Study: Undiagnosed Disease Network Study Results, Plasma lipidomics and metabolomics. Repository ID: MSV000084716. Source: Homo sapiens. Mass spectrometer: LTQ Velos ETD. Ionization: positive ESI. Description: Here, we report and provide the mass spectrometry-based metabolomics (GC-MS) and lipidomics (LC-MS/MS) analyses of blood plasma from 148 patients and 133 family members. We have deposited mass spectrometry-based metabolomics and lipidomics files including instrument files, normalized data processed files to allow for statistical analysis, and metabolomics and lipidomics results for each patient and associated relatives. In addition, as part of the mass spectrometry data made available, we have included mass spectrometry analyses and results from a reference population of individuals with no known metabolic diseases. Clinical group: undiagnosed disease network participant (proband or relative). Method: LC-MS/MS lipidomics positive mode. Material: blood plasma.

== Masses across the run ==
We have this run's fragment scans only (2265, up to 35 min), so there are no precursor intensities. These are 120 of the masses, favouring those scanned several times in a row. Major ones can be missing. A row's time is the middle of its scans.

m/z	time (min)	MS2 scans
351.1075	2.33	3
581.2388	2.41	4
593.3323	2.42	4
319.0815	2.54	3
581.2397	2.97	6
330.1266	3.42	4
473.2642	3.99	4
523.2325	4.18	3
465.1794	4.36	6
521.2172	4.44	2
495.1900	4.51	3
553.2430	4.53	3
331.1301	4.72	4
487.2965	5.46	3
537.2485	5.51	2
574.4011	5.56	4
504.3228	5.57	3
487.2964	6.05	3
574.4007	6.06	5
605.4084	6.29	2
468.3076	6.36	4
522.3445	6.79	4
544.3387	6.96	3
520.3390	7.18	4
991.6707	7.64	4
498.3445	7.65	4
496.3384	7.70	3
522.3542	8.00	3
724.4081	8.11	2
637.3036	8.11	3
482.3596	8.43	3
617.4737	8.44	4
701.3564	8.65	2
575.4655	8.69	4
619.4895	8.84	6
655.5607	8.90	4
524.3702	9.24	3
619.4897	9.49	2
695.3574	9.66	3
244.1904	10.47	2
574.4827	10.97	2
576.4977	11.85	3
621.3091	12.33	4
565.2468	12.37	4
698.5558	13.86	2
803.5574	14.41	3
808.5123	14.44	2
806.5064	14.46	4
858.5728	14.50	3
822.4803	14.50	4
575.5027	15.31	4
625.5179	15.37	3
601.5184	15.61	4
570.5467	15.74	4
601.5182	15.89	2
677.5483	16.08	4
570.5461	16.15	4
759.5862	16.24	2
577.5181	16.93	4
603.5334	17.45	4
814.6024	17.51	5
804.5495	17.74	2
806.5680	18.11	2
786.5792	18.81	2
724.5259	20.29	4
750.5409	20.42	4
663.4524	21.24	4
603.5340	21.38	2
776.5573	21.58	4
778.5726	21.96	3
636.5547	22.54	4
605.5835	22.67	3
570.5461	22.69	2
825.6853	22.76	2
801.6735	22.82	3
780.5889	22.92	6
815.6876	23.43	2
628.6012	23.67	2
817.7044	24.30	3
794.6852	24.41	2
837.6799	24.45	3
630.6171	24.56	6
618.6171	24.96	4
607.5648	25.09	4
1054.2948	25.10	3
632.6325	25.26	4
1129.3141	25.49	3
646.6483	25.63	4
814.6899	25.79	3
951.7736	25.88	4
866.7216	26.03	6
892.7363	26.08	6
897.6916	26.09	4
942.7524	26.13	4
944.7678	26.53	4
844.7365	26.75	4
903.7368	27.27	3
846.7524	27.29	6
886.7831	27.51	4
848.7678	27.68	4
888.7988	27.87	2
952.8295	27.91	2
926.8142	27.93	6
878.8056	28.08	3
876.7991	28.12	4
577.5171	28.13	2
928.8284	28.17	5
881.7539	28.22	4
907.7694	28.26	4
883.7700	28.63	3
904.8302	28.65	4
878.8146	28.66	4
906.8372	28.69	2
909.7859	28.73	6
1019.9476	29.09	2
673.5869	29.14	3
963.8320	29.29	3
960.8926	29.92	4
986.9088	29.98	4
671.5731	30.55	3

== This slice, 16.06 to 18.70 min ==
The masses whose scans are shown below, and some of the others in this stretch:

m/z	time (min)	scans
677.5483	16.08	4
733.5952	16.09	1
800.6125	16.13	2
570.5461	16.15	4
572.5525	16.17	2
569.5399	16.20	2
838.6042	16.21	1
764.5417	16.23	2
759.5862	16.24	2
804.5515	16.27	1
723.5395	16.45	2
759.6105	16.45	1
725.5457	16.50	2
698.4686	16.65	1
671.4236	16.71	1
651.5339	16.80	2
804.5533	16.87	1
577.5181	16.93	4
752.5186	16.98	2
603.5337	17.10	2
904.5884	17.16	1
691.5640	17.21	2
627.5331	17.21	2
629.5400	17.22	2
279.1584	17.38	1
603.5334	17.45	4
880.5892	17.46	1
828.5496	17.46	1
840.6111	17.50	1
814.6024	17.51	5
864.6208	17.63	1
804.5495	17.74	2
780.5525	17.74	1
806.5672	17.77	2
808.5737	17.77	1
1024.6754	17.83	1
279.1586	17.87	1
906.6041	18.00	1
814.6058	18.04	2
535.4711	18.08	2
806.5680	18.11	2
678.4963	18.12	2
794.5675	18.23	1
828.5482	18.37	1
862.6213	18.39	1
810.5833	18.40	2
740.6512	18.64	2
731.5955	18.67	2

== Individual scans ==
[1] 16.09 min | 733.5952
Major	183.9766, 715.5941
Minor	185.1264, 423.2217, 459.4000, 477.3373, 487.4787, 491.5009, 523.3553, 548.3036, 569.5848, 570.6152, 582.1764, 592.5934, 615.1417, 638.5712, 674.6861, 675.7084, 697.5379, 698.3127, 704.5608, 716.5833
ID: Best ion formula, uncertain: C45H81O7+.

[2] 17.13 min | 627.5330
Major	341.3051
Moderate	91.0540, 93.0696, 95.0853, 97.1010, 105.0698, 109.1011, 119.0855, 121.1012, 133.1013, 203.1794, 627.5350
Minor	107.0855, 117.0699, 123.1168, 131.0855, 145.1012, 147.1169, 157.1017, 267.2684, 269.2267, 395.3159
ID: Best ion formula, uncertain: C41H71O4+.
Peak formulas, by exact mass: m/z 627.5350 C41H71O4+ (precursor); m/z 395.3159 C24H43O4+; m/z 341.3051 C21H41O3+; m/z 269.2267 C20H29+; m/z 267.2684 C18H35O+; m/z 203.1794 C15H23+; m/z 157.1017 C12H13+; m/z 147.1169 C11H15+; m/z 145.1012 C11H13+; m/z 133.1013 C10H13+; m/z 131.0855 C10H11+; m/z 123.1168 C9H15+; m/z 121.1012 C9H13+; m/z 119.0855 C9H11+; m/z 117.0699 C9H9+; m/z 109.1011 C8H13+; m/z 107.0855 C8H11+; m/z 105.0698 C8H9+; m/z 97.1010 C7H13+; m/z 95.0853 C7H11+; m/z 93.0696 C7H9+; m/z 91.0540 C7H7+

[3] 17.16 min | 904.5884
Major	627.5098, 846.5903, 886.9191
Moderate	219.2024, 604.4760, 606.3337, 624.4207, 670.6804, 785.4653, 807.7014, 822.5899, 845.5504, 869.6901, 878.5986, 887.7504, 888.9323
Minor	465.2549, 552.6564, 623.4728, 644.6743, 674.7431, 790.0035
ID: Best ion formula, uncertain: C47H87NO13P+.

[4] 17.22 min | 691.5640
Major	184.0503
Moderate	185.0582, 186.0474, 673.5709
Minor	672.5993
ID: Reads as inorganic or metal-containing ion. A better scan would help confirm this.

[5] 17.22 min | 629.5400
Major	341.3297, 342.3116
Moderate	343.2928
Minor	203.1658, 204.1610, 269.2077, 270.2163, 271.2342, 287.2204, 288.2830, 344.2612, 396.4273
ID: Best ion formula, uncertain: C41H71O4+. What was isolated is the M+2 isotope of that ion.

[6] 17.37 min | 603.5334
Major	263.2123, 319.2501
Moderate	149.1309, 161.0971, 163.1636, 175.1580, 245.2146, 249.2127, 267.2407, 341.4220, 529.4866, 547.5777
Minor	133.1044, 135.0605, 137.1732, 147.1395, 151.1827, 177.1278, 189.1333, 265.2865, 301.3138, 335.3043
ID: Best ion formula, uncertain: C39H71O4+. Some main peaks are unassigned, so the spectrum may be mixed.

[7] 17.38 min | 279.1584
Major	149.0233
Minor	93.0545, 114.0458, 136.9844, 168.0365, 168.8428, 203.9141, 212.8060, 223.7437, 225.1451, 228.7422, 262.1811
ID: C16H23O4+; most likely C16H22O4 as [M+H]+. No structure assigned.
Peak formulas, by exact mass: m/z 149.0233 C8H5O3+
Ranked candidates for C16H22O4 [M+H]+: 0.09 Diisobutyl phthalate, CC(C)COC(=O)c1ccccc1C(=O)OCC(C)C; 0.07 Dibutyl phthalate, CCCCOC(=O)c1ccccc1C(=O)OCCCC; 0.06 Octyl hydrogen phthalate, CCCCCCCCOC(=O)c1ccccc1C(=O)O; 0.78 other

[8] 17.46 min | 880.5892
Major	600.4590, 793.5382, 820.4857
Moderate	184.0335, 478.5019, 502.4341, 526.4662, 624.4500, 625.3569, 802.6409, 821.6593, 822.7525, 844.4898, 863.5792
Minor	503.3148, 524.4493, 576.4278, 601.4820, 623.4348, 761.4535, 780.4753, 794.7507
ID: Best ion formula, uncertain: C45H87NO13P+. A better scan would help confirm this.

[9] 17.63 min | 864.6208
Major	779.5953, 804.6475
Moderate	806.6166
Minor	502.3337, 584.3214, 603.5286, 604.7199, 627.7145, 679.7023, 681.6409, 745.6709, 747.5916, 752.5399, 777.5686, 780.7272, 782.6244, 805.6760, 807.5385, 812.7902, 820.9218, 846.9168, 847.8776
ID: Best ion formula, uncertain: C46H90NO11S+. A better scan would help confirm this.
Peak formulas, by exact mass: m/z 806.6166 C44H88NO9S+

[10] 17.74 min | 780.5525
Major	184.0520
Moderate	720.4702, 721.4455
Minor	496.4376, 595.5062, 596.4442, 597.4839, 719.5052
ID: Probably PC 36:5, C44H78NO8P, as [M+H]+. A better scan would help confirm this.
Peak formulas, by exact mass: m/z 720.4702 C41H69O8P+•; m/z 596.4442 C34H63NO5P+

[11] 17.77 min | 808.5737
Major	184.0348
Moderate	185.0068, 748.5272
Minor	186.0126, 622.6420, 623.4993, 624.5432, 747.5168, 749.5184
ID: Best ion formula, uncertain: C46H81NO8P+. What was isolated is the M+2 isotope of that ion.

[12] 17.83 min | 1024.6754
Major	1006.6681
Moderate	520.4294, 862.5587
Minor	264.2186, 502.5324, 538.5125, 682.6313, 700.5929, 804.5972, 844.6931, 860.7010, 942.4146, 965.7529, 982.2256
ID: Best ion formula, uncertain: C52H98NO18+. A better scan would help confirm this.
Peak formulas, by exact mass: m/z 1006.6681 C52H96NO17+; m/z 682.6313 C42H84NO5+

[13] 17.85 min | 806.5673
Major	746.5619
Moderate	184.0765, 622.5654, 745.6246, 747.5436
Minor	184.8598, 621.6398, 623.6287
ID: C46H81NO8P+; most likely C46H80NO8P as [M+H]+. No structure assigned.
Peak formulas, by exact mass: m/z 746.5619 C45H79O6P+•

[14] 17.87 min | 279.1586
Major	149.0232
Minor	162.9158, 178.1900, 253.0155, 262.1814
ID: C16H23O4+; most likely C16H22O4 as [M+H]+. No structure assigned.
Peak formulas, by exact mass: m/z 149.0232 C8H5O3+
Ranked candidates for C16H22O4 [M+H]+: 0.27 Dibutyl phthalate, CCCCOC(=O)c1ccccc1C(=O)OCCCC; 0.07 Diisobutyl phthalate, CC(C)COC(=O)c1ccccc1C(=O)OCC(C)C; 0.06 Octyl hydrogen phthalate, CCCCCCCCOC(=O)c1ccccc1C(=O)O; 0.60 other

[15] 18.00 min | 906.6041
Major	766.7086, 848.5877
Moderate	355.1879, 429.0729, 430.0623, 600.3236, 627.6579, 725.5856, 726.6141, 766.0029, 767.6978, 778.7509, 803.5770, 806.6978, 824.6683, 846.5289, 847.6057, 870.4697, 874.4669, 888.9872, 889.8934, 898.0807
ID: Best ion formula, uncertain: C47H89NO13P+. Some main peaks are unassigned, so the spectrum may be mixed.

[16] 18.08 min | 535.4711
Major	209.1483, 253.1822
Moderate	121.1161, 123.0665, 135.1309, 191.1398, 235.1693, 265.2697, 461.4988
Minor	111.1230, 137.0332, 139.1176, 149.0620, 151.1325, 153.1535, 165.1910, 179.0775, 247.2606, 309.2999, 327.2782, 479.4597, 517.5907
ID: The ion is C34H63O4+. A better scan would help confirm this.

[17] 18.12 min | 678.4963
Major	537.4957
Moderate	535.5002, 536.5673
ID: Reads as inorganic or metal-containing ion. A better scan would help confirm this.

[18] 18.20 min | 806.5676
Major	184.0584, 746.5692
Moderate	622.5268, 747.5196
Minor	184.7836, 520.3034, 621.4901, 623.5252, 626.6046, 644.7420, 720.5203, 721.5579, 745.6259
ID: Best ion formula, uncertain: C46H81NO8P+.

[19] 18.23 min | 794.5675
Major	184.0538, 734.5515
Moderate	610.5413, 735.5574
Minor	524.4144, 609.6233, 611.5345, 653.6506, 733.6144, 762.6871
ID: Best ion formula, uncertain: C45H81NO8P+. A better scan would help confirm this.

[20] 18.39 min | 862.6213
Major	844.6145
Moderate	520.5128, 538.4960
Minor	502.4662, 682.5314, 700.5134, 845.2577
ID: Probably Hex2Cer 34:1;O2, C46H87NO13, as [M+H]+.
Peak formulas, by exact mass: m/z 844.6145 C46H86NO12+

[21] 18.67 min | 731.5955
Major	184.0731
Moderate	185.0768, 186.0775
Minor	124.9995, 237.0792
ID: A weak lead: SM 36:2;O2, C41H81N2O6P, [M+H]+. What was isolated is the M+2 isotope of that ion.

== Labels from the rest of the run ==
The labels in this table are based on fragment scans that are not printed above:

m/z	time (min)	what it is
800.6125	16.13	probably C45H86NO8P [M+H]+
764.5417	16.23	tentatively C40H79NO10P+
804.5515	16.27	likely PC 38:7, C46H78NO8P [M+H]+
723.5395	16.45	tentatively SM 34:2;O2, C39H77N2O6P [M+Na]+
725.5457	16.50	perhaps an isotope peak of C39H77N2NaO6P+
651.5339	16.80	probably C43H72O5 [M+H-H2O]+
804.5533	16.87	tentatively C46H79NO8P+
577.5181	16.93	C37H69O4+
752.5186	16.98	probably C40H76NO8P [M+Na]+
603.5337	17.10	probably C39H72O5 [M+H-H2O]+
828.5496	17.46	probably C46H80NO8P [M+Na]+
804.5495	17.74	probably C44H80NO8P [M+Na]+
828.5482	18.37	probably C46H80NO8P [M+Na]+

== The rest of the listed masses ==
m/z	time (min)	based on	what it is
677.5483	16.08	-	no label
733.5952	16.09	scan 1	tentatively C45H81O7+
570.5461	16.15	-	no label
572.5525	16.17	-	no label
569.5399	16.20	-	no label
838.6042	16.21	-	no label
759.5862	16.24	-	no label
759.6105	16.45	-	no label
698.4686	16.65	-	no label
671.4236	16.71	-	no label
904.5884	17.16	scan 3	tentatively C47H87NO13P+
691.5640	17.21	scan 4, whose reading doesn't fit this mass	no label
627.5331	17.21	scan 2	tentatively C41H71O4+
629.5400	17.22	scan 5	perhaps an isotope peak of C41H71O4+
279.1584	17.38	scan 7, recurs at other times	probably C16H22O4 [M+H]+ (perhaps background, or a peak's tail)
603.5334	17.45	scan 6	tentatively C39H71O4+ (the spectrum may be mixed)
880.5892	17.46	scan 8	tentatively C45H87NO13P+
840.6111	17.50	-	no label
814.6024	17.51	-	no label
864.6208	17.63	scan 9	tentatively C46H90NO11S+
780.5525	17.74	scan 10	likely PC 36:5, C44H78NO8P [M+H]+
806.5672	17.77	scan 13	probably C46H80NO8P [M+H]+
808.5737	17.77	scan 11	perhaps an isotope peak of C46H81NO8P+
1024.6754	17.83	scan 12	tentatively C52H98NO18+
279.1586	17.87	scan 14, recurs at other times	probably C16H22O4 [M+H]+ (perhaps background, or a peak's tail)
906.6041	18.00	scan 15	tentatively C47H89NO13P+ (the spectrum may be mixed)
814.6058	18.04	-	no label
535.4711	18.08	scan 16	probably C34H63O4+
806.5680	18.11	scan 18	tentatively C46H81NO8P+
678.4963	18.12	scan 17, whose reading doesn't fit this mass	no label
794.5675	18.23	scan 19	tentatively C45H81NO8P+
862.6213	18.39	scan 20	likely Hex2Cer 34:1;O2, C46H87NO13 [M+H]+
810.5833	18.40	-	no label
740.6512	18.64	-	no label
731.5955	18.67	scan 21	perhaps an isotope peak of C41H82N2O6P+